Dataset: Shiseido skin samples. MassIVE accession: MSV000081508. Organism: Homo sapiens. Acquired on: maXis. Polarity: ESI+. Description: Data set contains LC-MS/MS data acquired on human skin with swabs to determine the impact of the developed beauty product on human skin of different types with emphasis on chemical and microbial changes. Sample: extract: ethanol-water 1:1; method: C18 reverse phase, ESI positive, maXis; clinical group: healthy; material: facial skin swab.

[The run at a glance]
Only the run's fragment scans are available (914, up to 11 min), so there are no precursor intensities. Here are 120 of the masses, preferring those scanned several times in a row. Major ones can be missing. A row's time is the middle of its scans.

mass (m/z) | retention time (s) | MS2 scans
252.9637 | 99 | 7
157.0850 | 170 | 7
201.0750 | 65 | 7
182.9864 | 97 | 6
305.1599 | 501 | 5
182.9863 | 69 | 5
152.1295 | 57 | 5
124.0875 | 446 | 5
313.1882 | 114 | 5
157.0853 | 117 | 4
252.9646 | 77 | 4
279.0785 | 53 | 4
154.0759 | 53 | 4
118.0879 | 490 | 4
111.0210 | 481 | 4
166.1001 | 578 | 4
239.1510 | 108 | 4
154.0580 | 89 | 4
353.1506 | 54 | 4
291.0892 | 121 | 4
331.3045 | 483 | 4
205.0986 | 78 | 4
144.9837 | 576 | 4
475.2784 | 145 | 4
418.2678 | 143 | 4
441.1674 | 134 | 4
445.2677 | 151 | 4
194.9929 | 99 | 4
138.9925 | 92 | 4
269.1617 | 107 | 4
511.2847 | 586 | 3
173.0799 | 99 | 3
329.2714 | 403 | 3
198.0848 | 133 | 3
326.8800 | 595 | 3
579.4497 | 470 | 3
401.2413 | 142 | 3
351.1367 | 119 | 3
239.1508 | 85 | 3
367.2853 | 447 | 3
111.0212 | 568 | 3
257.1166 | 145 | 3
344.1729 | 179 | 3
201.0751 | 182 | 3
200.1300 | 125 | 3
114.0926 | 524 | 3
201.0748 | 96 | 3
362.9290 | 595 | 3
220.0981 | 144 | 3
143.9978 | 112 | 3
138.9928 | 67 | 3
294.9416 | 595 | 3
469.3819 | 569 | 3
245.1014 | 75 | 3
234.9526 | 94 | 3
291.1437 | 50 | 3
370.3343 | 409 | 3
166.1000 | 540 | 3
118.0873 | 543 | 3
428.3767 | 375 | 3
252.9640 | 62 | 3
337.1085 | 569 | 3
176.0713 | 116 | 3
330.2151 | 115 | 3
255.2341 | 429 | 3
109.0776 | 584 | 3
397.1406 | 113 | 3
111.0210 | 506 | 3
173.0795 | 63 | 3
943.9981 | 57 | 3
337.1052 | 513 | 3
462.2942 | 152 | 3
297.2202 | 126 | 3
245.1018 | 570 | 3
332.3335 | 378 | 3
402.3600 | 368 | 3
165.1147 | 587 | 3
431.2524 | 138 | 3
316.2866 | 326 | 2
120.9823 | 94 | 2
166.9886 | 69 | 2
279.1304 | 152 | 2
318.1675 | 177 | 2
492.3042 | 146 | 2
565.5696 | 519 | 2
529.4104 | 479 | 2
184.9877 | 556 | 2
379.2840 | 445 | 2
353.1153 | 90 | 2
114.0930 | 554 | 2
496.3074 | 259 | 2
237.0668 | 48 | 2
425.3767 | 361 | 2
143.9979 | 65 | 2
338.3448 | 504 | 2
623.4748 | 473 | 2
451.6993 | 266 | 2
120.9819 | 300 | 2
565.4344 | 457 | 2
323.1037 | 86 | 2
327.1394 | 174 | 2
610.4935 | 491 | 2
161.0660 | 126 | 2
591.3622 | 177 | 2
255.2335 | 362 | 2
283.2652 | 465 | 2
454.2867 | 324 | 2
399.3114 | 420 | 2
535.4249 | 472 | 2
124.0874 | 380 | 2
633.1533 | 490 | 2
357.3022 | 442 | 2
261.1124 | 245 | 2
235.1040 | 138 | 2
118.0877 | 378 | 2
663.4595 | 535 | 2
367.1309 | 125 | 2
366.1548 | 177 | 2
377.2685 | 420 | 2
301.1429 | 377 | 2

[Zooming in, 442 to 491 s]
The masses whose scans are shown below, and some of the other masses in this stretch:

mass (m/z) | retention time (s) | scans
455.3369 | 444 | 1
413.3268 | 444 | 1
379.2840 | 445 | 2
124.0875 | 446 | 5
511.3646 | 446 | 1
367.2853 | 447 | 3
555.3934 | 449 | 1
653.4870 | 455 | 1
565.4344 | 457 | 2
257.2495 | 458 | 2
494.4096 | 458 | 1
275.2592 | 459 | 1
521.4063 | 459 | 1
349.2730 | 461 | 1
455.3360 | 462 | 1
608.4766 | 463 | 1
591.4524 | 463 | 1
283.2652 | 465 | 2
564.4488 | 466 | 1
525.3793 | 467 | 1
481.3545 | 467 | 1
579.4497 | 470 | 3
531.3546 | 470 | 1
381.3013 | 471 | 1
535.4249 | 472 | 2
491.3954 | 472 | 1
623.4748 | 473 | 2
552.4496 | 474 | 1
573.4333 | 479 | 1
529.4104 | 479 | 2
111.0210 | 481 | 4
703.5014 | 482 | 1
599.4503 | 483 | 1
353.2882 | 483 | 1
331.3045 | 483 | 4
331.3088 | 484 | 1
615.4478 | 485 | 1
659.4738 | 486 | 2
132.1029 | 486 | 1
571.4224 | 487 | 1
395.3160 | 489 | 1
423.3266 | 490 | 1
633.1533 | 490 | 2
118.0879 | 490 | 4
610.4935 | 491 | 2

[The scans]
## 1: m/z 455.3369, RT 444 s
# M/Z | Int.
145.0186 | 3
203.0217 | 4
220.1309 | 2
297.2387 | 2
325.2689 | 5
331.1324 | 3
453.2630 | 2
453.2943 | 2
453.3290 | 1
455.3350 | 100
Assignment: Best ion formula, uncertain: C24H48NaO6+. This ion alone may not settle the call.

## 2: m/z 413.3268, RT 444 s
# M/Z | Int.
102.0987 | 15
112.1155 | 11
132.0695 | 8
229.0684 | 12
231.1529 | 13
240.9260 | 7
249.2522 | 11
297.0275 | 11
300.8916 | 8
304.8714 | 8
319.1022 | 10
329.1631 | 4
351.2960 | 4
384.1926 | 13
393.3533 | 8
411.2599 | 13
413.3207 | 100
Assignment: Best ion formula, uncertain: C22H46NaO5+. This ion alone may not settle the call.

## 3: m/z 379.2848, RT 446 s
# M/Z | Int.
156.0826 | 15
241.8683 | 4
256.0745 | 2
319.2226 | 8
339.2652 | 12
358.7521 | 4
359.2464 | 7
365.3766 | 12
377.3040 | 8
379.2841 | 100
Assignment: Composition C21H40NaO4+; not identified further. This ion alone may not settle the call.

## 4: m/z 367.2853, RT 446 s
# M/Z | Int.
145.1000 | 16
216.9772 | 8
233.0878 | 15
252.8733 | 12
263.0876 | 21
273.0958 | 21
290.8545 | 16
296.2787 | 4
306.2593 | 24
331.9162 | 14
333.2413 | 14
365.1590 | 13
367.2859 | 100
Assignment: Best ion formula, uncertain: C20H40NaO4+. This ion alone may not settle the call.

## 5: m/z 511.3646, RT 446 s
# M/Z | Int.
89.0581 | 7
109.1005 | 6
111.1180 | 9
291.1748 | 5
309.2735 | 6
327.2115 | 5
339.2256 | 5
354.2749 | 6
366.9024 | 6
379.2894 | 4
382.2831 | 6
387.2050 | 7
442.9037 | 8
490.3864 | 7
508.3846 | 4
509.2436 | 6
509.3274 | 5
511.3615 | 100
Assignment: Small ions: 111.1180 C8H15+, 89.0581 C4H9O2+. Commonly read as 89.0581 (polyethylene glycol unit), though other structures fit.

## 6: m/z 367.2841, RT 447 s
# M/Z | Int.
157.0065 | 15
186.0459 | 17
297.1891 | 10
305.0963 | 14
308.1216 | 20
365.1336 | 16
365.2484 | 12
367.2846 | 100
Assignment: Best ion formula, uncertain: C20H40NaO4+. This ion alone may not settle the call.

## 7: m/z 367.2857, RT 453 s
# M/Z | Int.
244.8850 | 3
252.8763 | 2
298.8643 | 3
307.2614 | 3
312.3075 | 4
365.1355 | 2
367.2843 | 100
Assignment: Best ion formula, uncertain: C20H40NaO4+. This ion alone may not settle the call.

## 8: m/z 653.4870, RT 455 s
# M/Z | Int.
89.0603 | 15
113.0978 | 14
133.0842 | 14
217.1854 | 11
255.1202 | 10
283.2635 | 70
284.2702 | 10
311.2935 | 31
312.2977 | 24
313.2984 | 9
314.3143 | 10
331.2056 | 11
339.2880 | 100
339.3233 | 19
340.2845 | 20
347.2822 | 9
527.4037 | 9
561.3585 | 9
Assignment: [M+H]+ of C34H68O11; a weak lead is CCCCCCCCCCCCCCCC(=O)OCCOCCOCCOCCOCCOCCOCCOCCOCCO or something close to it. A better scan would help confirm this.
Assigned peaks: 89.0603 = C4H9O2+ | 113.0978 = C7H13O+ | 133.0842 = C6H13O3+ | 255.1202 = C13H19O5+ | 283.2635 = C18H35O2+ | 311.2935 = C20H39O2+ | 331.2056 = C24H27O+ | 339.2880 = C21H39O3+ | 339.3233 = C22H43O2+ | 347.2822 = C19H39O5+

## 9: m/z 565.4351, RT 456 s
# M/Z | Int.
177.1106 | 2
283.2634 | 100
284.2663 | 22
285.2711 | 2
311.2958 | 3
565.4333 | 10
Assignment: [M+H]+ of C30H60O9; a weak lead is CCCCCCCCCCCCCCCC(=O)OCCOCCOCCOCCOCCOCCOCCO or something close to it.
Assigned peaks: 283.2634 = C18H35O2+ | 565.4333 = C30H61O9+ (precursor)

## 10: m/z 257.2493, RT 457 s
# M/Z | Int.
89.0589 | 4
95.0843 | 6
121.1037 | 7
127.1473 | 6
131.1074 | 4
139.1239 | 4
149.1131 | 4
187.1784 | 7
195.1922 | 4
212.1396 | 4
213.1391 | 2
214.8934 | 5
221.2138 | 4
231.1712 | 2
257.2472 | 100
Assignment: Composition C16H33O2+; not identified further. A better scan would help confirm this.

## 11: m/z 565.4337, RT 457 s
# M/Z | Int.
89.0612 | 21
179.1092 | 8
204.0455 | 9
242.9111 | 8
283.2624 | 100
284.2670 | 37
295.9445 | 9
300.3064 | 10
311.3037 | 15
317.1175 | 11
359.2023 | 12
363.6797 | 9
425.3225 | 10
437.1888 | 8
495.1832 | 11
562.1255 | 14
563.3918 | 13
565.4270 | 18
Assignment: Best ion formula, uncertain: C30H61O9+. A better scan would help confirm this.

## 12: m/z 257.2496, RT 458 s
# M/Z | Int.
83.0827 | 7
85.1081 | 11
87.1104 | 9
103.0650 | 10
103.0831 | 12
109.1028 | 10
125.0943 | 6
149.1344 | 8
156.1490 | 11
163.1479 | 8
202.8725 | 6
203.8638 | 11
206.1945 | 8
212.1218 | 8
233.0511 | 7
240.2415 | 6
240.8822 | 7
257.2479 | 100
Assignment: Best ion formula, uncertain: C16H33O2+. A better scan would help confirm this.

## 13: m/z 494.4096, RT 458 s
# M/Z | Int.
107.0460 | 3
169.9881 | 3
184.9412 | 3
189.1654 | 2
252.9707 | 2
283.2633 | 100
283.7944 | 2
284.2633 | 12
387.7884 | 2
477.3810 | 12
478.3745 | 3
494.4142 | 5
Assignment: Composition C26H56NO7+; not identified further. Some main peaks are unassigned, so the spectrum may be mixed.

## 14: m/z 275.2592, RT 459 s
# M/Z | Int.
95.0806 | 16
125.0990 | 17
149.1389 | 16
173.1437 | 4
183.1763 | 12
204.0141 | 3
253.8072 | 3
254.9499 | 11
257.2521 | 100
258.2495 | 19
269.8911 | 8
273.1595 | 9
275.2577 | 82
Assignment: Best ion formula, uncertain: C16H35O3+. A better scan would help confirm this.

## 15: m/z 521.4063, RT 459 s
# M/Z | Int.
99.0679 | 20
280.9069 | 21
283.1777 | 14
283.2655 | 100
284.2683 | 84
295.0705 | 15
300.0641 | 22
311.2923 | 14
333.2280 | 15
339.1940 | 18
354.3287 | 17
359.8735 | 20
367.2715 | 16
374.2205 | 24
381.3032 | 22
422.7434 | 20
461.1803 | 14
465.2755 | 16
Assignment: [M+H]+ of C28H56O8; a weak lead is CCCCCCCCCCCCCCCC(=O)OCCOCCOCCOCCOCCOCCO or something close to it. A better scan would help confirm this.
Assigned peaks: 283.1777 = C12H27O7+ | 283.2655 = C18H35O2+ | 311.2923 = C20H39O2+ | 333.2280 = C17H33O6+ (loss of C11H24O2) | 367.2715 = C18H39O7+ (loss of C10H18O)

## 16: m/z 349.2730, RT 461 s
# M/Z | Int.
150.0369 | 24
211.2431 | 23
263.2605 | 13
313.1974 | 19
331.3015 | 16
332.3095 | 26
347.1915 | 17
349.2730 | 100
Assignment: Best ion formula, uncertain: C20H38NaO3+. This ion alone may not settle the call.

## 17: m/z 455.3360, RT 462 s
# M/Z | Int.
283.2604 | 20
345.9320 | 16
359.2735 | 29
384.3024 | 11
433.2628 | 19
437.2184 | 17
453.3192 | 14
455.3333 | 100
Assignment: Best ion formula, uncertain: C24H48NaO6+. This ion alone may not settle the call.

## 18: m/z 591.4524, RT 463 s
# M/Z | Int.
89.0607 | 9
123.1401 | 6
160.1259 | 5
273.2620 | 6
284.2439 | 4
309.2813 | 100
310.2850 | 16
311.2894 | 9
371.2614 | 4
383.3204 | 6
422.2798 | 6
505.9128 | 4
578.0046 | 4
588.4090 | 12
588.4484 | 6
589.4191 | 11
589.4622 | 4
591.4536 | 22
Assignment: Ion C32H63O9+, likely [M+H]+ of C32H62O9; structure open. A better scan would help confirm this.
Assigned peaks: 309.2813 = C20H37O2+ | 383.3204 = C23H43O4+ | 591.4536 = C32H63O9+ (precursor)
Possible structures for C32H62O9 [M+H]+ (probability): CCCCCCCCC=CCCCCCCCC(=O)OCCOCCOCCOCCOCCOCCOCCO (in silico) 0.13 | not listed 0.87

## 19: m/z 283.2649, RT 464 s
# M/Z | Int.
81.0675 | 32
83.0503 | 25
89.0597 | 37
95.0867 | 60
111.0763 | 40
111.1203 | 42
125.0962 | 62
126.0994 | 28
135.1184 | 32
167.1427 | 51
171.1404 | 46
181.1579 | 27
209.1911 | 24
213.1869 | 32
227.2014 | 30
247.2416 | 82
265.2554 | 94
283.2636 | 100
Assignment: Best ion formula, uncertain: C18H35O2+. Likely class: Fatty Acyls.
Assigned peaks: 83.0503 = C5H7O+ | 95.0867 = C7H11+ (loss of C11H24O2) | 125.0962 = C8H13O+ (loss of C10H22O) | 135.1184 = C10H15+ | 167.1427 = C11H19O+ (loss of C7H16O) | 181.1579 = C12H21O+ (loss of C6H14O) | 209.1911 = C14H25O+ (loss of C4H10O) | 213.1869 = C13H25O2+ (loss of C5H10) | 227.2014 = C14H27O2+ (loss of C4H8) | 247.2416 = C18H31+ (loss of 2 H2O) | 265.2554 = C18H33O+ (loss of H2O) | 283.2636 = C18H35O2+ (precursor)

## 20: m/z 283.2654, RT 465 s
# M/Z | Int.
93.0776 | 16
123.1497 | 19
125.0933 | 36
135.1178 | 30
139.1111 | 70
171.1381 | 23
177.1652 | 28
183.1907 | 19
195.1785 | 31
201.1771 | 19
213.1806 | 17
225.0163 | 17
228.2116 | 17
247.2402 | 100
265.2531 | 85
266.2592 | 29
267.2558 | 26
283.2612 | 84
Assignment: Ion C18H35O2+, likely [M+H]+ of C18H34O2; structure open.
Assigned peaks: 135.1178 = C10H15+ | 139.1111 = C9H15O+ (loss of C9H20O) | 171.1381 = C10H19O2+ (loss of C8H16) | 247.2402 = C18H31+ (loss of 2 H2O) | 265.2531 = C18H33O+ (loss of H2O) | 283.2612 = C18H35O2+ (precursor)

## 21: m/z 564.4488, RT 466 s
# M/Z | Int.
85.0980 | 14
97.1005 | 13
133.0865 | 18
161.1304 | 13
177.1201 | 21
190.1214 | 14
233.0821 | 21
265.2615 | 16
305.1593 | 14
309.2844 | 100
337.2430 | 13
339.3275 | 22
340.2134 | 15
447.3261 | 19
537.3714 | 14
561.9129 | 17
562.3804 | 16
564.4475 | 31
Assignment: Best ion formula, uncertain: C30H62NO8+. Some main peaks are unassigned, so the spectrum may be mixed.

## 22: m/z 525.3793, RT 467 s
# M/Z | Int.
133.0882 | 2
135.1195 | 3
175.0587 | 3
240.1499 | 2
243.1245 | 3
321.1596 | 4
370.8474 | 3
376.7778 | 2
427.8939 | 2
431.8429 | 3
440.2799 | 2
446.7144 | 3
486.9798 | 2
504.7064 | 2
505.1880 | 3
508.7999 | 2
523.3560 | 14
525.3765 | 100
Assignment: Composition C28H54NaO7+; not identified further. A better scan would help confirm this.

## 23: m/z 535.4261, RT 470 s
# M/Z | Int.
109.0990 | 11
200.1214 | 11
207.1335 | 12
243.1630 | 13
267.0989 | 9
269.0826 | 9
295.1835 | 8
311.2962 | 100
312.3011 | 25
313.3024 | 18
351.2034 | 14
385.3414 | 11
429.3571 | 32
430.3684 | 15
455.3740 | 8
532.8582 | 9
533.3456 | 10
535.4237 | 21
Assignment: Ion C29H59O8+, likely [M+H]+ of C29H58O8; structure open. Likely class: Glycerolipids. A better scan would help confirm this.
Assigned peaks: 311.2962 = C20H39O2+ | 351.2034 = C16H31O8+ (loss of C13H28) | 429.3571 = C25H49O5+ (loss of C4H10O3) | 455.3740 = C27H51O5+ | 535.4237 = C29H59O8+ (precursor)

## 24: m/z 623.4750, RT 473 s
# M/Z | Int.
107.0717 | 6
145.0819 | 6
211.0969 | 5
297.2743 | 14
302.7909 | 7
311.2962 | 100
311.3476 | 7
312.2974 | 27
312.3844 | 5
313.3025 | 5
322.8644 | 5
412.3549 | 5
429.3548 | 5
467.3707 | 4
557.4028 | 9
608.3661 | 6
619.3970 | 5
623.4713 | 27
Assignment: Ion C33H67O10+, likely [M+H]+ of C33H66O10; structure open. Likely class: Glycerolipids. A better scan would help confirm this.
Assigned peaks: 107.0717 = C4H11O3+ | 211.0969 = C11H15O4+ | 311.2962 = C20H39O2+ | 429.3548 = C25H49O5+ (loss of C8H18O5) | 557.4028 = C31H57O8+ | 623.4713 = C33H67O10+ (precursor)

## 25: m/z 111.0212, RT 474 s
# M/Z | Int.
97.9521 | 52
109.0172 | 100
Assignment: Best ion formula, uncertain: C2H8O3P+. A better scan would help confirm this.

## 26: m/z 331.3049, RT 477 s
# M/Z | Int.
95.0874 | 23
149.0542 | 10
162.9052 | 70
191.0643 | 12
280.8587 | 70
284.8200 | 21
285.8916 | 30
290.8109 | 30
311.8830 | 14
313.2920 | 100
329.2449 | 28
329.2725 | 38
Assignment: Precursor loses H2O to 313.2920. Small ions: 95.0874 C7H11+.

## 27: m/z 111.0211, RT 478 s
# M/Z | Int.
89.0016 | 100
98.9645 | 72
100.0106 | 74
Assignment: Best ion formula, uncertain: C2H8O3P+.

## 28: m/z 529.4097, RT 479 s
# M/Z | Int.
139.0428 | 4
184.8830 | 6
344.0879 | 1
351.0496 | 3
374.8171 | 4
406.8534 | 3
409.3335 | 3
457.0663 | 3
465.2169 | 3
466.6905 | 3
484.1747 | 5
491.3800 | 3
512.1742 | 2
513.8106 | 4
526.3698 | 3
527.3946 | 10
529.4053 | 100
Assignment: Best ion formula, uncertain: C28H58NaO7+. This ion alone may not settle the call.

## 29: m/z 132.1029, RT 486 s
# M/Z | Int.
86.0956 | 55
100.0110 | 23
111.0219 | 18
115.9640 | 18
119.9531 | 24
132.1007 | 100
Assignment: Ion C6H14NO2+, likely [M+H]+ of C6H13NO2; structure open.

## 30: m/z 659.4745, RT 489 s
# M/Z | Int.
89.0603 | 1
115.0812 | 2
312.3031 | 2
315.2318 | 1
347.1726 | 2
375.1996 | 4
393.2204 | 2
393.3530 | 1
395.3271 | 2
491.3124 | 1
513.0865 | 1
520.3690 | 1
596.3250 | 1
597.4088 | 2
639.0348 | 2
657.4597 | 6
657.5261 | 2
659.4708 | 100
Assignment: Best ion formula, uncertain: C34H68NaO10+. This ion alone may not settle the call.

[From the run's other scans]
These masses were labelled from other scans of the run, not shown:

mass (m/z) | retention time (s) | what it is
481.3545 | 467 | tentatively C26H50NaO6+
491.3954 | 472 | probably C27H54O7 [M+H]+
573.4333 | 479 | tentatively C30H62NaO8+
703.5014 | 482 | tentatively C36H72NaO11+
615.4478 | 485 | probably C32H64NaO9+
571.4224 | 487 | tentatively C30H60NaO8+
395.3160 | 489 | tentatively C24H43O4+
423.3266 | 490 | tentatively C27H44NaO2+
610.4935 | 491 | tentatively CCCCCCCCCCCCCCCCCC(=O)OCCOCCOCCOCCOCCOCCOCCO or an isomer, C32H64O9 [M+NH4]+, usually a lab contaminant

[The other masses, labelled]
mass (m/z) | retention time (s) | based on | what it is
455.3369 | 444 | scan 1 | tentatively C24H48NaO6+
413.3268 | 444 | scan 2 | tentatively C22H46NaO5+
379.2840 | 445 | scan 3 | probably C21H40NaO4+
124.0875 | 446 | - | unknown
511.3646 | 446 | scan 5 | unknown
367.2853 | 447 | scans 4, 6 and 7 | tentatively C20H40NaO4+
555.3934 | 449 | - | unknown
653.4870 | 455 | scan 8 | tentatively CCCCCCCCCCCCCCCC(=O)OCCOCCOCCOCCOCCOCCOCCOCCOCCO or an isomer, C34H68O11 [M+H]+, usually a lab contaminant
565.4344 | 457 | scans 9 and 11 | tentatively CCCCCCCCCCCCCCCC(=O)OCCOCCOCCOCCOCCOCCOCCO or an isomer, C30H60O9 [M+H]+, usually a lab contaminant
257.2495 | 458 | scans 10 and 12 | probably C16H33O2+
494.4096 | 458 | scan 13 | probably C26H56NO7+ (the spectrum may be mixed)
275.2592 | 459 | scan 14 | tentatively C16H35O3+
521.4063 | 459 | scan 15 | tentatively CCCCCCCCCCCCCCCC(=O)OCCOCCOCCOCCOCCOCCO or an isomer, C28H56O8 [M+H]+, usually a lab contaminant
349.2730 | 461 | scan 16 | tentatively C20H38NaO3+
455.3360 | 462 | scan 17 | tentatively C24H48NaO6+
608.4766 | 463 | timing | probably [M+NH4]+ of the molecule that gives 591.4524 (C32H62O9)
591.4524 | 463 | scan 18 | probably C32H62O9 [M+H]+
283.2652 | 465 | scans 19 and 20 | probably C18H34O2 [M+H]+
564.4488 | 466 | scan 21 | tentatively C30H62NO8+ (the spectrum may be mixed)
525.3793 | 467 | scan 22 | probably C28H54NaO7+
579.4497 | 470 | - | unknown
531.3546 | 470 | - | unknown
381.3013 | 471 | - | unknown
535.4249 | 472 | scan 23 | probably C29H58O8 [M+H]+
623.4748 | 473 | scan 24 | probably C33H66O10 [M+H]+
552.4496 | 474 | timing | probably [M+NH4]+ of the molecule that gives 535.4249 (C29H58O8)
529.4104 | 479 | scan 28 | tentatively C28H58NaO7+
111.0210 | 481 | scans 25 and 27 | tentatively C2H8O3P+
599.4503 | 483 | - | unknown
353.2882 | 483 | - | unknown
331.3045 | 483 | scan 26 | unknown
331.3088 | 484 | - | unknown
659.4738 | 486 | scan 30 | tentatively C34H68NaO10+
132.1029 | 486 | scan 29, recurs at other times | probably C6H13NO2 [M+H]+ (perhaps background, or a peak's tail)
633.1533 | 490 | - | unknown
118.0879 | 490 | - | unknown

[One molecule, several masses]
- At 463 s, 2 masses probably come from one molecule, C32H62O9: 591.4524 [M+H]+ and 608.4766 [M+NH4]+.
- At 472 s, 2 masses probably come from one molecule, C29H58O8: 535.4249 [M+H]+ and 552.4496 [M+NH4]+.